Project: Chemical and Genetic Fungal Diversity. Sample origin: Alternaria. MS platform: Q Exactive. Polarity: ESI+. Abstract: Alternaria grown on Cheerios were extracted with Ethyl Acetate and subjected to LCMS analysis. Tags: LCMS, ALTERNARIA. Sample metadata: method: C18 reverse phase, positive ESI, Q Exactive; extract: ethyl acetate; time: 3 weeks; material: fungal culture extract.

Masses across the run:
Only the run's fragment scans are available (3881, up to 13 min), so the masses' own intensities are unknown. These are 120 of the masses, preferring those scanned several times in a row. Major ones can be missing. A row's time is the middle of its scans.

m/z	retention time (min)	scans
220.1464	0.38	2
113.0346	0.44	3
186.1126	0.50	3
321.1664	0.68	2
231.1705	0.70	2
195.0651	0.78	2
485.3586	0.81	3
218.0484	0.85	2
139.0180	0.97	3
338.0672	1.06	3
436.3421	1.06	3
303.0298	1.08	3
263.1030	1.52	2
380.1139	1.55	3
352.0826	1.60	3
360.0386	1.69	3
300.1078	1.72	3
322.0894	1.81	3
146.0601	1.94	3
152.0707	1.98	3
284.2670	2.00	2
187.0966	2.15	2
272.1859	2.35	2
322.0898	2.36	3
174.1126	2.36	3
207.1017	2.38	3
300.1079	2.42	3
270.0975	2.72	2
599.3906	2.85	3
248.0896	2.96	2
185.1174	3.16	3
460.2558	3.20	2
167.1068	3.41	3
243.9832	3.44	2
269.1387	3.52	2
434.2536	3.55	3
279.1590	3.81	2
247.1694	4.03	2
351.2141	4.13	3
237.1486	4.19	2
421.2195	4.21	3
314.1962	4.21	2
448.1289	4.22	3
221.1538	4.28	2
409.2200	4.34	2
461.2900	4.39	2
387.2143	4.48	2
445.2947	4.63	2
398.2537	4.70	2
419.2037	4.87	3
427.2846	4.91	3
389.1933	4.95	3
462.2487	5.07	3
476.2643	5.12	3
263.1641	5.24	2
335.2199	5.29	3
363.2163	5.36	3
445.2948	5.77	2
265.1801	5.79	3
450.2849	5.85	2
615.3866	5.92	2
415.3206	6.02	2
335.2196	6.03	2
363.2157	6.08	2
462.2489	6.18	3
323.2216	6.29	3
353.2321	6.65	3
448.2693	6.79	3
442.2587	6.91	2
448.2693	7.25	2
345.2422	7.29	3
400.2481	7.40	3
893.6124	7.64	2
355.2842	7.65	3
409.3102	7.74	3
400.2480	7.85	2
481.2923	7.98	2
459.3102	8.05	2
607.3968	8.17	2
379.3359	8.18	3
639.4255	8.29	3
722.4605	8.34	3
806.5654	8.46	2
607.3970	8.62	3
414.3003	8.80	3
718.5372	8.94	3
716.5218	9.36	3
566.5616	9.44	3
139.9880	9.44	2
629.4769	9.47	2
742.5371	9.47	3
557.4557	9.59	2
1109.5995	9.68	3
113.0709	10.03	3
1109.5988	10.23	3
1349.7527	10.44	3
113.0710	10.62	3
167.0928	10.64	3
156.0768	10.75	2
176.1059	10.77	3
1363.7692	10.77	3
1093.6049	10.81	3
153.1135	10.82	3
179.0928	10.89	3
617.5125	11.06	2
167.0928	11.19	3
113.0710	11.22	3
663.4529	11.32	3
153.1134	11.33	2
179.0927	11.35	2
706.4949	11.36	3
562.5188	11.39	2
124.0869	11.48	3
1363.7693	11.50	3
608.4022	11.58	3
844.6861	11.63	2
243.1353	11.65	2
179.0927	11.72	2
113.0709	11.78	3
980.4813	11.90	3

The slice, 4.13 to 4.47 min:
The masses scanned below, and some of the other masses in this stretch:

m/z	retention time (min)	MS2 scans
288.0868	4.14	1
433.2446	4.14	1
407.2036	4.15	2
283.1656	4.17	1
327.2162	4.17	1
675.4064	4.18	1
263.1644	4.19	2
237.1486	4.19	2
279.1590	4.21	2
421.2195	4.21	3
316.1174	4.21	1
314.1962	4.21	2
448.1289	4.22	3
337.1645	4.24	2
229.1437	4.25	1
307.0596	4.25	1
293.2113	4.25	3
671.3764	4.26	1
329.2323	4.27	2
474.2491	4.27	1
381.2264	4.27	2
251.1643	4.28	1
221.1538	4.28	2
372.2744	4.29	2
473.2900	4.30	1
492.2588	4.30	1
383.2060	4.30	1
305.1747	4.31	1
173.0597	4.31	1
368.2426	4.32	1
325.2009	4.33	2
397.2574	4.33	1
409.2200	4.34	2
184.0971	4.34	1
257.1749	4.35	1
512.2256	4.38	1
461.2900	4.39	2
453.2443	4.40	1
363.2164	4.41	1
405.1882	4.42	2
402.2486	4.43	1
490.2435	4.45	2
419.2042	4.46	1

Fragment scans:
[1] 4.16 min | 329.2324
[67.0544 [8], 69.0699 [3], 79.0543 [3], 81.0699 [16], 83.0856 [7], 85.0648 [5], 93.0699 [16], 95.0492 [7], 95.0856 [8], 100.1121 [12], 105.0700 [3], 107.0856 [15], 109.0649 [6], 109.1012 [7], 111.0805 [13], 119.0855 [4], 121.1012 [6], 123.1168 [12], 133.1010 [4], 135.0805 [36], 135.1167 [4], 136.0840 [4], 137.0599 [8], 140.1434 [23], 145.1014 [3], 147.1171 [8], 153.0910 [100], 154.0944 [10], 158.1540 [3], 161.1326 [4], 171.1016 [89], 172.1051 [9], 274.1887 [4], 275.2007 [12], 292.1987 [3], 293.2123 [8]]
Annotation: C18H33O5+; most likely C18H32O5 as [M+H]+. No structure assigned. Confidence 0.84.
Annotated peaks:
- m/z 293.2123 C18H29O3+ loss of 2 H2O
- m/z 275.2007 C18H27O2+ loss of 3 H2O
- m/z 171.1016 C9H15O3+
- m/z 153.0910 C9H13O2+
- m/z 147.1171 C11H15+
- m/z 137.0599 C8H9O2+
- m/z 135.1167 C10H15+
- m/z 135.0805 C9H11O+
- m/z 123.1168 C9H15+
- m/z 119.0855 C9H11+
- m/z 111.0805 C7H11O+
- m/z 109.1012 C8H13+
- m/z 109.0649 C7H9O+
- m/z 107.0856 C8H11+
- m/z 95.0856 C7H11+
- m/z 95.0492 C6H7O+
- m/z 93.0699 C7H9+
- m/z 85.0648 C5H9O+
- m/z 83.0856 C6H11+
- m/z 81.0699 C6H9+
- m/z 67.0544 C5H7+

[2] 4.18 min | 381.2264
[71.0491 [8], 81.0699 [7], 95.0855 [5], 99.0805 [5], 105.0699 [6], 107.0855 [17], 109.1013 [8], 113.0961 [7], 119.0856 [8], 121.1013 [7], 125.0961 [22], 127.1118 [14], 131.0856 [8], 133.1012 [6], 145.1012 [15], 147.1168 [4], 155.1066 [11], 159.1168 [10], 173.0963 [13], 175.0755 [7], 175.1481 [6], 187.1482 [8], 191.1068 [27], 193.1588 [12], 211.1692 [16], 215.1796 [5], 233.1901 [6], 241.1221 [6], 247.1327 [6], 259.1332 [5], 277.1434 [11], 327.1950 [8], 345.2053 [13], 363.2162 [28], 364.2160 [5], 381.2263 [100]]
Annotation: Ion formula C21H33O6+; adduct and structure open. Confidence 0.99.
Annotated peaks:
- m/z 381.2263 precursor
- m/z 363.2162 C21H31O5+ loss of H2O
- m/z 345.2053 C21H29O4+ loss of 2 H2O
- m/z 327.1950 C21H27O3+ loss of 3 H2O
- m/z 277.1434 C16H21O4+
- m/z 247.1327 C15H19O3+
- m/z 233.1901 C16H25O+
- m/z 215.1796 C16H23+
- m/z 211.1692 C13H23O2+
- m/z 193.1588 C13H21O+
- m/z 191.1068 C12H15O2+
- m/z 187.1482 C14H19+
- m/z 175.1481 C13H19+
- m/z 175.0755 C11H11O2+
- m/z 173.0963 C12H13O+
- m/z 159.1168 C12H15+
- m/z 155.1066 C9H15O2+
- m/z 147.1168 C11H15+
- m/z 145.1012 C11H13+
- m/z 131.0856 C10H11+
- m/z 127.1118 C8H15O+
- m/z 125.0961 C8H13O+
- m/z 119.0856 C9H11+
- m/z 113.0961 C7H13O+
- m/z 109.1013 C8H13+
- m/z 107.0855 C8H11+
- m/z 105.0699 C8H9+
- m/z 99.0805 C6H11O+
- m/z 95.0855 C7H11+
- m/z 81.0699 C6H9+
- m/z 71.0491 C4H7O+

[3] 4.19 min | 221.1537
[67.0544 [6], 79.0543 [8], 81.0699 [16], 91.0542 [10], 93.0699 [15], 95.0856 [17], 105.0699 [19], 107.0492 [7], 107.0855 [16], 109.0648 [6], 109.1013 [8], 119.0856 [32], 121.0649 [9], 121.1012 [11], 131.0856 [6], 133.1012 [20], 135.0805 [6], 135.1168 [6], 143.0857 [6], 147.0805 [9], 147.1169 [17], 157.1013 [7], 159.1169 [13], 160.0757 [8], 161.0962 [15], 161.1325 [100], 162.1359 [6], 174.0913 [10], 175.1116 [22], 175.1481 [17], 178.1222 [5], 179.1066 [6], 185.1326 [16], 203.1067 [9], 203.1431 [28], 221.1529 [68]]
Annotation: Ion formula C14H21O2+; adduct and structure open. Confidence 1.00.
Annotated peaks:
- m/z 221.1529 precursor
- m/z 203.1431 C14H19O+ loss of H2O
- m/z 185.1326 C14H17+ loss of 2 H2O
- m/z 179.1066 C11H15O2+ loss of C3H6
- m/z 175.1481 C13H19+ loss of CH2O2
- m/z 175.1116 C12H15O+ loss of C2H6O
- m/z 161.1325 C12H17+ loss of C2H4O2
- m/z 161.0962 C11H13O+ loss of C3H8O
- m/z 159.1169 C12H15+ loss of C2H6O2
- m/z 157.1013 C12H13+
- m/z 147.1169 C11H15+ loss of C3H6O2
- m/z 147.0805 C10H11O+ loss of C4H10O
- m/z 143.0857 C11H11+
- m/z 135.1168 C10H15+ loss of C4H6O2
- m/z 135.0805 C9H11O+ loss of C5H10O
- m/z 131.0856 C10H11+ loss of C4H10O2
- m/z 121.0649 C8H9O+
- m/z 119.0856 C9H11+
- m/z 109.1013 C8H13+
- m/z 109.0648 C7H9O+
- m/z 107.0855 C8H11+
- m/z 107.0492 C7H7O+
- m/z 105.0699 C8H9+
- m/z 95.0856 C7H11+
- m/z 93.0699 C7H9+
- m/z 91.0542 C7H7+
- m/z 81.0699 C6H9+
- m/z 79.0543 C6H7+
- m/z 67.0544 C5H7+

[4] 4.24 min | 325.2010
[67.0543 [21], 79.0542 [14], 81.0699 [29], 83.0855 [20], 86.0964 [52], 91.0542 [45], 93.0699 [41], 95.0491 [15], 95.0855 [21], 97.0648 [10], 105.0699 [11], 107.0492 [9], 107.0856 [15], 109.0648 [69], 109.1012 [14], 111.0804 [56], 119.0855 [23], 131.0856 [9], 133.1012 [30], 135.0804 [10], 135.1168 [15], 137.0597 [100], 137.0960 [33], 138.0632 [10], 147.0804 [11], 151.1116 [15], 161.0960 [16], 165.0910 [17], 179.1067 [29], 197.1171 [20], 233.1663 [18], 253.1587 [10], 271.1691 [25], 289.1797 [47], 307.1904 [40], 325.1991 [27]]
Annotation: Neutral losses: H2O to 307.1904, 2 H2O to 289.1797, 3 H2O to 271.1691. Small ions: 151.1116 C10H15O+, 137.0960 C9H13O+, 135.1168 C10H15+, 135.0804 C9H11O+, 131.0856 C10H11+, 119.0855 C9H11+, 111.0804 C7H11O+, 109.1012 C8H13+, 109.0648 C7H9O+, 107.0856 C8H11+, 107.0492 C7H7O+, 105.0699 C8H9+, 97.0648 C6H9O+, 95.0855 C7H11+, 95.0491 C6H7O+, 93.0699 C7H9+, 91.0542 C7H7+, 86.0964 C5H12N+, 83.0855 C6H11+, 81.0699 C6H9+, 79.0542 C6H7+, 67.0543 C5H7+. Commonly read as 91.0542 (benzyl or tropylium), 86.0964 (leucine or isoleucine immonium), though other structures fit.

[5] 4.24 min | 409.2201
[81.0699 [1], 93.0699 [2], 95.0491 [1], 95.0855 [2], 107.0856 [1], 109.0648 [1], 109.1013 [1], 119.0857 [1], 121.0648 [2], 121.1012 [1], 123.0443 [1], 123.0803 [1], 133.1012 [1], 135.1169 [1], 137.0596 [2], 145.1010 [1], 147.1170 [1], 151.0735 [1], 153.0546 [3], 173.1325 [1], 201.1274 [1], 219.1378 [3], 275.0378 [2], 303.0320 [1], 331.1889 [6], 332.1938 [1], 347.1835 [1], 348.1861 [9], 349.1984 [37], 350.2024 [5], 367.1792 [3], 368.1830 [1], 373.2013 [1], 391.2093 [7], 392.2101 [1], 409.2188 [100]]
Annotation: Best ion formula, uncertain: C20H34NaO7+. This scan alone may not settle the call. Confidence 0.80.
Annotated peaks:
- m/z 409.2188 precursor
- m/z 391.2093 C20H32NaO6+ loss of H2O
- m/z 349.1984 C18H30NaO5+ loss of C2H4O2
- m/z 347.1835 C18H28NaO5+ loss of C2H6O2
- m/z 331.1889 C18H28NaO4+ loss of C2H6O3
- m/z 219.1378 C14H19O2+
- m/z 153.0546 C8H9O3+
- m/z 137.0596 C8H9O2+
- m/z 121.0648 C8H9O+
- m/z 95.0855 C7H11+
- m/z 93.0699 C7H9+

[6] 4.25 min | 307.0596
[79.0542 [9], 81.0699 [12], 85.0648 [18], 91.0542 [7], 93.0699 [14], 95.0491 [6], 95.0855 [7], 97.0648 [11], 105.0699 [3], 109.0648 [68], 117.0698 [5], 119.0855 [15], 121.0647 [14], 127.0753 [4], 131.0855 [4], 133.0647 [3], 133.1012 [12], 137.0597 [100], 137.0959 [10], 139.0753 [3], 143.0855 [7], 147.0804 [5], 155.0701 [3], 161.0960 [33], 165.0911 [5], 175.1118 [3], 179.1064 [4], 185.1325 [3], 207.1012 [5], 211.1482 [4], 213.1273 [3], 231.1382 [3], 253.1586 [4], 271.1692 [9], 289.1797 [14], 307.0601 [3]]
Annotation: Best ion formula, uncertain: C18H11O5+. This scan alone may not settle the call.

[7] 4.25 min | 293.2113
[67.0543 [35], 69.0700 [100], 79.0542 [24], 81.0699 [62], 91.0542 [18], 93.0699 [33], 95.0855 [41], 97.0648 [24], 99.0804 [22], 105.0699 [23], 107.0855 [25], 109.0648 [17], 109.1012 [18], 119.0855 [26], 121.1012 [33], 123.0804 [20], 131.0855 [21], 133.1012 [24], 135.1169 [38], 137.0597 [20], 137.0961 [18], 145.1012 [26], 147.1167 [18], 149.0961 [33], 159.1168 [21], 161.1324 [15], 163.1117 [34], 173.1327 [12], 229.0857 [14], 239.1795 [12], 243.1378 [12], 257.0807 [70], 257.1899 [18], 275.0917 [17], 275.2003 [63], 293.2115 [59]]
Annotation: C18H29O3+; most likely C18H28O3 as [M+H]+. No structure assigned. Confidence 0.78. Likely class: Fatty Acyls.
Annotated peaks:
- m/z 293.2115 precursor
- m/z 275.2003 C18H27O2+ loss of H2O
- m/z 257.1899 C18H25O+ loss of 2 H2O
- m/z 239.1795 C18H23+ loss of 3 H2O
- m/z 173.1327 C13H17+
- m/z 163.1117 C11H15O+
- m/z 161.1324 C12H17+
- m/z 159.1168 C12H15+
- m/z 149.0961 C10H13O+
- m/z 147.1167 C11H15+
- m/z 145.1012 C11H13+
- m/z 137.0961 C9H13O+
- m/z 137.0597 C8H9O2+
- m/z 135.1169 C10H15+
- m/z 131.0855 C10H11+
- m/z 123.0804 C8H11O+
- m/z 119.0855 C9H11+
- m/z 109.1012 C8H13+
- m/z 109.0648 C7H9O+
- m/z 107.0855 C8H11+
- m/z 105.0699 C8H9+
- m/z 99.0804 C6H11O+
- m/z 97.0648 C6H9O+
- m/z 95.0855 C7H11+
- m/z 93.0699 C7H9+
- m/z 91.0542 C7H7+
- m/z 81.0699 C6H9+
- m/z 79.0542 C6H7+
- m/z 69.0700 C5H9+
- m/z 67.0543 C5H7+

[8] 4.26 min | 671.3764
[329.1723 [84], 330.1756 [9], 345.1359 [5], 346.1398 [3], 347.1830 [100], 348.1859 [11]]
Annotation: Best ion formula, uncertain: C36H56NaO10+. Confidence 0.90.
Annotated peaks:
- m/z 347.1830 C18H28NaO5+
- m/z 329.1723 C18H26NaO4+

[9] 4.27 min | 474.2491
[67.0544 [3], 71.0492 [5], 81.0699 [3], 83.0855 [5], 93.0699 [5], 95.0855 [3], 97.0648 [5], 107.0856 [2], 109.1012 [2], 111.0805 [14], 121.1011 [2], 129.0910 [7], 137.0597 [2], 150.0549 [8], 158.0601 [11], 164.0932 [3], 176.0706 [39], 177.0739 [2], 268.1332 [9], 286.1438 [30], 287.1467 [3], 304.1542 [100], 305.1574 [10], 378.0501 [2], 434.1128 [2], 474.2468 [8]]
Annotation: Best ion formula, uncertain: C26H36NO7+. Confidence 0.78.
Annotated peaks:
- m/z 474.2468 precursor
- m/z 304.1542 C17H22NO4+
- m/z 286.1438 C17H20NO3+
- m/z 268.1332 C17H18NO2+
- m/z 176.0706 C10H10NO2+
- m/z 158.0601 C10H8NO+
- m/z 150.0549 C8H8NO2+
- m/z 129.0910 C7H13O2+
- m/z 111.0805 C7H11O+
- m/z 97.0648 C6H9O+
- m/z 93.0699 C7H9+
- m/z 83.0855 C6H11+
- m/z 71.0492 C4H7O+

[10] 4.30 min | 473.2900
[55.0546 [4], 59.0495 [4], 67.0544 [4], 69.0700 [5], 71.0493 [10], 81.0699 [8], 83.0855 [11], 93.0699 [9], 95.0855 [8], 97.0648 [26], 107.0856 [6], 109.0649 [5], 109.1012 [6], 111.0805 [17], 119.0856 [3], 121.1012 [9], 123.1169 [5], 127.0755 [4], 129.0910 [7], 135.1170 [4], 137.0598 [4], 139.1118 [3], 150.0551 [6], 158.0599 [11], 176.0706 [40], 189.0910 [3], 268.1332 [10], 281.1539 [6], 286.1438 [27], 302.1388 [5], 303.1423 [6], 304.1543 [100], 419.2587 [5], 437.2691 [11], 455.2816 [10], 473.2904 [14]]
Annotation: Ion formula C28H41O6+; adduct and structure open. This scan alone may not settle the call. Some main peaks are unassigned, so the spectrum may be mixed.

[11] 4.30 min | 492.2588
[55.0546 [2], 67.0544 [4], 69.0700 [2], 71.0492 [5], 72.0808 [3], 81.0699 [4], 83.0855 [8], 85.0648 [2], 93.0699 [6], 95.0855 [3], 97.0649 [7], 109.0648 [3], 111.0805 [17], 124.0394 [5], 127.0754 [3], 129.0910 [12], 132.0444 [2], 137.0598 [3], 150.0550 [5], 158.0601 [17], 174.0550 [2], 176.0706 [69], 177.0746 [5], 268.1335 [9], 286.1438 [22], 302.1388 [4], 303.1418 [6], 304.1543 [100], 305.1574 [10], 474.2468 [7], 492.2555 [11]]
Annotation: C26H38NO8+; most likely C26H37NO8 as [M+H]+. No structure assigned. Confidence 0.88.
Annotated peaks:
- m/z 492.2555 precursor
- m/z 304.1543 C17H22NO4+
- m/z 302.1388 C17H20NO4+
- m/z 286.1438 C17H20NO3+
- m/z 268.1335 C17H18NO2+
- m/z 176.0706 C10H10NO2+
- m/z 158.0601 C10H8NO+
- m/z 150.0550 C8H8NO2+
- m/z 129.0910 C7H13O2+
- m/z 124.0394 C6H6NO2+
- m/z 111.0805 C7H11O+
- m/z 97.0649 C6H9O+
- m/z 93.0699 C7H9+
- m/z 83.0855 C6H11+
- m/z 81.0699 C6H9+
- m/z 71.0492 C4H7O+

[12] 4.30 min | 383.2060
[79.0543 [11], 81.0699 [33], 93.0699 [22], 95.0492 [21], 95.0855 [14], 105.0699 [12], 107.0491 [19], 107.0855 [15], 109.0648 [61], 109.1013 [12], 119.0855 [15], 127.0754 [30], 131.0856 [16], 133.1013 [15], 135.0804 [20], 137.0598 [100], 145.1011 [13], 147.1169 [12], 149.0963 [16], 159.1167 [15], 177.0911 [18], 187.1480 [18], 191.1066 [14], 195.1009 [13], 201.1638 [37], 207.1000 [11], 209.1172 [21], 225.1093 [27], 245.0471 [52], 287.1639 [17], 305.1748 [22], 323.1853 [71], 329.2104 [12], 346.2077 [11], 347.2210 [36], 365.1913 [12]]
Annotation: Best ion formula, uncertain: C20H31O7+. Confidence 0.60.
Annotated peaks:
- m/z 323.1853 C18H27O5+ loss of C2H4O2
- m/z 305.1748 C18H25O4+ loss of C2H6O3
- m/z 287.1639 C18H23O3+
- m/z 209.1172 C12H17O3+
- m/z 201.1638 C15H21+
- m/z 195.1009 C11H15O3+
- m/z 191.1066 C12H15O2+
- m/z 187.1480 C14H19+
- m/z 177.0911 C11H13O2+
- m/z 159.1167 C12H15+
- m/z 149.0963 C10H13O+
- m/z 147.1169 C11H15+
- m/z 145.1011 C11H13+
- m/z 137.0598 C8H9O2+
- m/z 135.0804 C9H11O+
- m/z 131.0856 C10H11+
- m/z 127.0754 C7H11O2+
- m/z 119.0855 C9H11+
- m/z 109.1013 C8H13+
- m/z 109.0648 C7H9O+
- m/z 107.0855 C8H11+
- m/z 107.0491 C7H7O+
- m/z 105.0699 C8H9+
- m/z 95.0855 C7H11+
- m/z 95.0492 C6H7O+
- m/z 93.0699 C7H9+
- m/z 81.0699 C6H9+
- m/z 79.0543 C6H7+

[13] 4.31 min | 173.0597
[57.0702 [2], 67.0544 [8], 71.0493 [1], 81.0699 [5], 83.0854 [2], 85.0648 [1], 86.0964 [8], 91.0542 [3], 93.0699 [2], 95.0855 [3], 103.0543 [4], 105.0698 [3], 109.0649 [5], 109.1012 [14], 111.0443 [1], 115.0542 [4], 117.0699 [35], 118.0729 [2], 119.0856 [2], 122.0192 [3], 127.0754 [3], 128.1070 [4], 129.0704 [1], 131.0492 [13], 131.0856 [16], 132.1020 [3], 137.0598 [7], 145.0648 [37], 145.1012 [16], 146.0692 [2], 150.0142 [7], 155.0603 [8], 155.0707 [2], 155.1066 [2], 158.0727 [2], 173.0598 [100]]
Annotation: Neutral losses: CO to 145.0648, C2H2O to 131.0492. Small ions: 117.0699 C9H9+, 115.0542 C9H7+, 109.0649 C7H9O+, 103.0543 C8H7+, 95.0855 C7H11+, 93.0699 C7H9+, 91.0542 C7H7+, 67.0544 C5H7+.

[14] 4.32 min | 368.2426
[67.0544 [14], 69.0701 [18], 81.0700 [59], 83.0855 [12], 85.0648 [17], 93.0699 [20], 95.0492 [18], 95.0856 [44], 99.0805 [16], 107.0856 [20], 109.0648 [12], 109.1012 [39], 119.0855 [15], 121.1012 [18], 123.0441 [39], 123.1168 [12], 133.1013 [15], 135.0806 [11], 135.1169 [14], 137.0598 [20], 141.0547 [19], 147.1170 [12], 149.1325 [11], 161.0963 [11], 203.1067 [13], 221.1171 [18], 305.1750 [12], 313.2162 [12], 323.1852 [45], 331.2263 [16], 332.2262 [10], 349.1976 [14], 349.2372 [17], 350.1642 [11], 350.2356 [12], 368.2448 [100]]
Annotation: Best ion formula, uncertain: C20H34NO5+. Confidence 0.90.
Annotated peaks:
- m/z 368.2448 precursor
- m/z 323.1852 C18H27O5+ loss of C2H7N
- m/z 305.1750 C18H25O4+
- m/z 221.1171 C13H17O3+
- m/z 161.0963 C11H13O+
- m/z 149.1325 C11H17+
- m/z 147.1170 C11H15+
- m/z 141.0547 C7H9O3+
- m/z 137.0598 C8H9O2+
- m/z 135.1169 C10H15+
- m/z 135.0806 C9H11O+
- m/z 123.1168 C9H15+
- m/z 123.0441 C7H7O2+
- m/z 119.0855 C9H11+
- m/z 109.1012 C8H13+
- m/z 109.0648 C7H9O+
- m/z 107.0856 C8H11+
- m/z 99.0805 C6H11O+
- m/z 95.0856 C7H11+
- m/z 95.0492 C6H7O+
- m/z 93.0699 C7H9+
- m/z 85.0648 C5H9O+
- m/z 83.0855 C6H11+
- m/z 81.0700 C6H9+
- m/z 69.0701 C5H9+
- m/z 67.0544 C5H7+

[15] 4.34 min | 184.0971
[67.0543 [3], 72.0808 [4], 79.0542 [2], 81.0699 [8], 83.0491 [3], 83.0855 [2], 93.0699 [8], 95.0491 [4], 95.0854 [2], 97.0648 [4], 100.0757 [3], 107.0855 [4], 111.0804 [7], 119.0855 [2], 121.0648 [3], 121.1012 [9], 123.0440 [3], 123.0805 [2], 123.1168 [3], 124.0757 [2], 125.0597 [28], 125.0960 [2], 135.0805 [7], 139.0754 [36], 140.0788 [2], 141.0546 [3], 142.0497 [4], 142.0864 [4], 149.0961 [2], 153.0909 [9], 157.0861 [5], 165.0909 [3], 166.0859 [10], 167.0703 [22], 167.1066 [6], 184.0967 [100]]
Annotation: Ion formula C9H14NO3+; adduct and structure open. Confidence 1.00.
Annotated peaks:
- m/z 184.0967 precursor
- m/z 167.0703 C9H11O3+ loss of NH3
- m/z 166.0859 C9H12NO2+ loss of H2O
- m/z 157.0861 C8H13O3+ loss of HCN
- m/z 142.0864 C7H12NO2+ loss of C2H2O
- m/z 142.0497 C6H8NO3+ loss of C3H6
- m/z 141.0546 C7H9O3+ loss of C2H5N
- m/z 139.0754 C8H11O2+ loss of CH3NO
- m/z 125.0960 C8H13O+ loss of CHNO2
- m/z 125.0597 C7H9O2+ loss of C2H5NO
- m/z 124.0757 C7H10NO+ loss of C2H4O2
- m/z 123.0805 C8H11O+ loss of CH3NO2
- m/z 123.0440 C7H7O2+ loss of C2H7NO
- m/z 121.0648 C8H9O+ loss of CH5NO2
- m/z 111.0804 C7H11O+ loss of C2H3NO2
- m/z 107.0855 C8H11+ loss of CH3NO3
- m/z 100.0757 C5H10NO+ loss of C4H4O2
- m/z 97.0648 C6H9O+ loss of C3H5NO2
- m/z 95.0854 C7H11+ loss of C2H3NO3
- m/z 95.0491 C6H7O+ loss of C3H7NO2
- m/z 93.0699 C7H9+ loss of C2H5NO3
- m/z 83.0855 C6H11+
- m/z 83.0491 C5H7O+
- m/z 81.0699 C6H9+
- m/z 79.0542 C6H7+
- m/z 72.0808 C4H10N+
- m/z 67.0543 C5H7+

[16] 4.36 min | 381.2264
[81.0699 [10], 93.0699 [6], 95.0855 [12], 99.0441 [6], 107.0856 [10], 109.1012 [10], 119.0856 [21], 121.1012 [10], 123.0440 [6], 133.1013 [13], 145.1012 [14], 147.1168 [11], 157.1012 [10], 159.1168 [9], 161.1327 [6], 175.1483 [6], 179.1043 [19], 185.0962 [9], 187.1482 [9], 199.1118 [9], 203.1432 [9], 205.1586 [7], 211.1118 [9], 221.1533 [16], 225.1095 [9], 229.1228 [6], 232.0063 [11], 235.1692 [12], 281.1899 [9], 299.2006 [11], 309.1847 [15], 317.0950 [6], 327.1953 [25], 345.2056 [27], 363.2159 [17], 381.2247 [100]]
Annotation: Neutral losses: H2O to 363.2159, 2 H2O to 345.2056, 3 H2O to 327.1953, C6H10O4 to 235.1692. Tentative formulas, best first: C21H33O6+, score 0.85; C20H30N4NaO2+, score 0.12. Assuming C21H33O6+: assigned ions: 363.2159 C21H31O5+, 345.2056 C21H29O4+, 327.1953 C21H27O3+, 309.1847 C21H25O2+, 299.2006 C20H27O2+, 281.1899 C20H25O+, 235.1692 C15H23O2+, 221.1533 C14H21O2+, 205.1586 C14H21O+, 203.1432 C14H19O+, 199.1118 C14H15O+, 187.1482 C14H19+, 185.0962 C13H13O+, 175.1483 C13H19+, 161.1327 C12H17+, 159.1168 C12H15+, 157.1012 C12H13+, 147.1168 C11H15+, 145.1012 C11H13+, 123.0440 C7H7O2+, 119.0856 C9H11+, 109.1012 C8H13+, 107.0856 C8H11+, 99.0441 C5H7O2+, 95.0855 C7H11+, 93.0699 C7H9+, 81.0699 C6H9+. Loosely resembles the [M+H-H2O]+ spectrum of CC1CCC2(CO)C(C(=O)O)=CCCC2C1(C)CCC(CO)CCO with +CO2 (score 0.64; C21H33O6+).

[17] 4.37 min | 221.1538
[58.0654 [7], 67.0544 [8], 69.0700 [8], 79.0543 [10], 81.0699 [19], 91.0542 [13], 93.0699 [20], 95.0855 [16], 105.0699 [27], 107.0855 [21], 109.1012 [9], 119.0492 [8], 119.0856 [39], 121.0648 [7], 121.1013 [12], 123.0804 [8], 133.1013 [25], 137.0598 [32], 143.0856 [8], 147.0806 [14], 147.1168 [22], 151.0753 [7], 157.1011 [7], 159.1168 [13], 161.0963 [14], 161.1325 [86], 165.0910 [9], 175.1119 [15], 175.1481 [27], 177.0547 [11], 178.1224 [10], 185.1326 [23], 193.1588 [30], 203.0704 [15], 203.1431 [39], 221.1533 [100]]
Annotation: Ion formula C14H21O2+; adduct and structure open. Confidence 1.00.
Annotated peaks:
- m/z 221.1533 precursor
- m/z 203.1431 C14H19O+ loss of H2O
- m/z 193.1588 C13H21O+ loss of CO
- m/z 185.1326 C14H17+ loss of 2 H2O
- m/z 175.1481 C13H19+ loss of CH2O2
- m/z 175.1119 C12H15O+ loss of C2H6O
- m/z 165.0910 C10H13O2+ loss of C4H8
- m/z 161.1325 C12H17+ loss of C2H4O2
- m/z 161.0963 C11H13O+ loss of C3H8O
- m/z 159.1168 C12H15+ loss of C2H6O2
- m/z 157.1011 C12H13+
- m/z 151.0753 C9H11O2+ loss of C5H10
- m/z 147.1168 C11H15+ loss of C3H6O2
- m/z 147.0806 C10H11O+ loss of C4H10O
- m/z 143.0856 C11H11+
- m/z 137.0598 C8H9O2+ loss of C6H12
- m/z 123.0804 C8H11O+ loss of C6H10O
- m/z 121.0648 C8H9O+
- m/z 119.0856 C9H11+
- m/z 119.0492 C8H7O+
- m/z 109.1012 C8H13+
- m/z 107.0855 C8H11+
- m/z 105.0699 C8H9+
- m/z 95.0855 C7H11+
- m/z 93.0699 C7H9+
- m/z 91.0542 C7H7+
- m/z 81.0699 C6H9+
- m/z 79.0543 C6H7+
- m/z 69.0700 C5H9+
- m/z 67.0544 C5H7+

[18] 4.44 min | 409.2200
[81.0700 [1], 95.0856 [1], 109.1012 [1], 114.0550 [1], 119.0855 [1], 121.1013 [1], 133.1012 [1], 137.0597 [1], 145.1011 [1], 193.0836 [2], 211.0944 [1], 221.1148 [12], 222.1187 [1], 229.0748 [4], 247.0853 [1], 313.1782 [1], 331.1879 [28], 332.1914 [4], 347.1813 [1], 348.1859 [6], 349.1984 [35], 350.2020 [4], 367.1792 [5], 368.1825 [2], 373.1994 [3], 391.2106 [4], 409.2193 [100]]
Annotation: C20H34NaO7+; most likely C20H34O7 as [M+Na]+. No structure assigned. Confidence 0.96.
Annotated peaks:
- m/z 409.2193 precursor
- m/z 391.2106 C20H32NaO6+ loss of H2O
- m/z 349.1984 C18H30NaO5+ loss of C2H4O2
- m/z 331.1879 C18H28NaO4+ loss of C2H6O3
- m/z 221.1148 C11H18NaO3+
- m/z 193.0836 C9H14NaO3+

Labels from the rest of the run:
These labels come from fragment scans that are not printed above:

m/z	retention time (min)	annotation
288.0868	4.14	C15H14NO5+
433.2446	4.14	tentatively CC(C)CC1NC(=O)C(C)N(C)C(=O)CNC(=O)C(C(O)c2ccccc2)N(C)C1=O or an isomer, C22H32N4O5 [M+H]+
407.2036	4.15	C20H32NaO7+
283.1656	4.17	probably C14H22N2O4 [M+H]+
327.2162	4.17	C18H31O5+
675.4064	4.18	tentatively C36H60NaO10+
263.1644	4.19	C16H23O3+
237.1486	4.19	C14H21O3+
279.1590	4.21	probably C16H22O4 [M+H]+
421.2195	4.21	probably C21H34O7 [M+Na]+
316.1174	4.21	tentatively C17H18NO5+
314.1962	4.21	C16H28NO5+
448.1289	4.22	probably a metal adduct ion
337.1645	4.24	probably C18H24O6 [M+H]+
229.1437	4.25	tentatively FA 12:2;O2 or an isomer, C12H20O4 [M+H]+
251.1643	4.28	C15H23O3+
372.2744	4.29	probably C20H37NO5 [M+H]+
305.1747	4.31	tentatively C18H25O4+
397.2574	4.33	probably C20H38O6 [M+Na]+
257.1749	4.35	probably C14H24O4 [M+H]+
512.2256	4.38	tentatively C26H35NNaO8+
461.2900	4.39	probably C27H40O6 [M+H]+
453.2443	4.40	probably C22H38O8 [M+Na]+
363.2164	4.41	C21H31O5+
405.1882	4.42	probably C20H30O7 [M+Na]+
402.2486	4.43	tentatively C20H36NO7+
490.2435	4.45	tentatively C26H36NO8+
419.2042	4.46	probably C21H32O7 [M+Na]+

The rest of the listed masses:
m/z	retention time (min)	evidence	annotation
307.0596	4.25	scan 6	tentatively C18H11O5+
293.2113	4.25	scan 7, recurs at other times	probably C18H28O3 [M+H]+ (perhaps background, or a peak's tail)
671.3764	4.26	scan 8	tentatively C36H56NaO10+
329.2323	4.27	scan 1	probably C18H32O5 [M+H]+
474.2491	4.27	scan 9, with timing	probably [M+H-H2O]+ of the molecule that gives 492.2588 (C26H37NO8)
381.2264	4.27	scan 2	C21H33O6+
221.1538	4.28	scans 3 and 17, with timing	probably [M+H-2H2O]+ of the molecule that gives 257.1749 (C14H24O4)
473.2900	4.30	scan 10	probably C28H41O6+ (the spectrum may be mixed)
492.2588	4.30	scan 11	probably C26H37NO8 [M+H]+
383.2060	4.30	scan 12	tentatively C20H31O7+
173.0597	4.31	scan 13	no label
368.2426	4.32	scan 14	tentatively C20H34NO5+
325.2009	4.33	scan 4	no label
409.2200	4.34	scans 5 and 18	probably C20H34O7 [M+Na]+
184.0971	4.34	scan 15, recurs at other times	C9H14NO3+ (perhaps background, or a peak's tail)

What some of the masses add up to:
- At 4.30 min, 2 masses probably come from one molecule, C26H37NO8: 492.2588 [M+H]+ and 474.2491 [M+H-H2O]+.
- At 4.35 min, 2 masses probably come from one molecule, C14H24O4: 257.1749 [M+H]+ and 221.1538 [M+H-2H2O]+.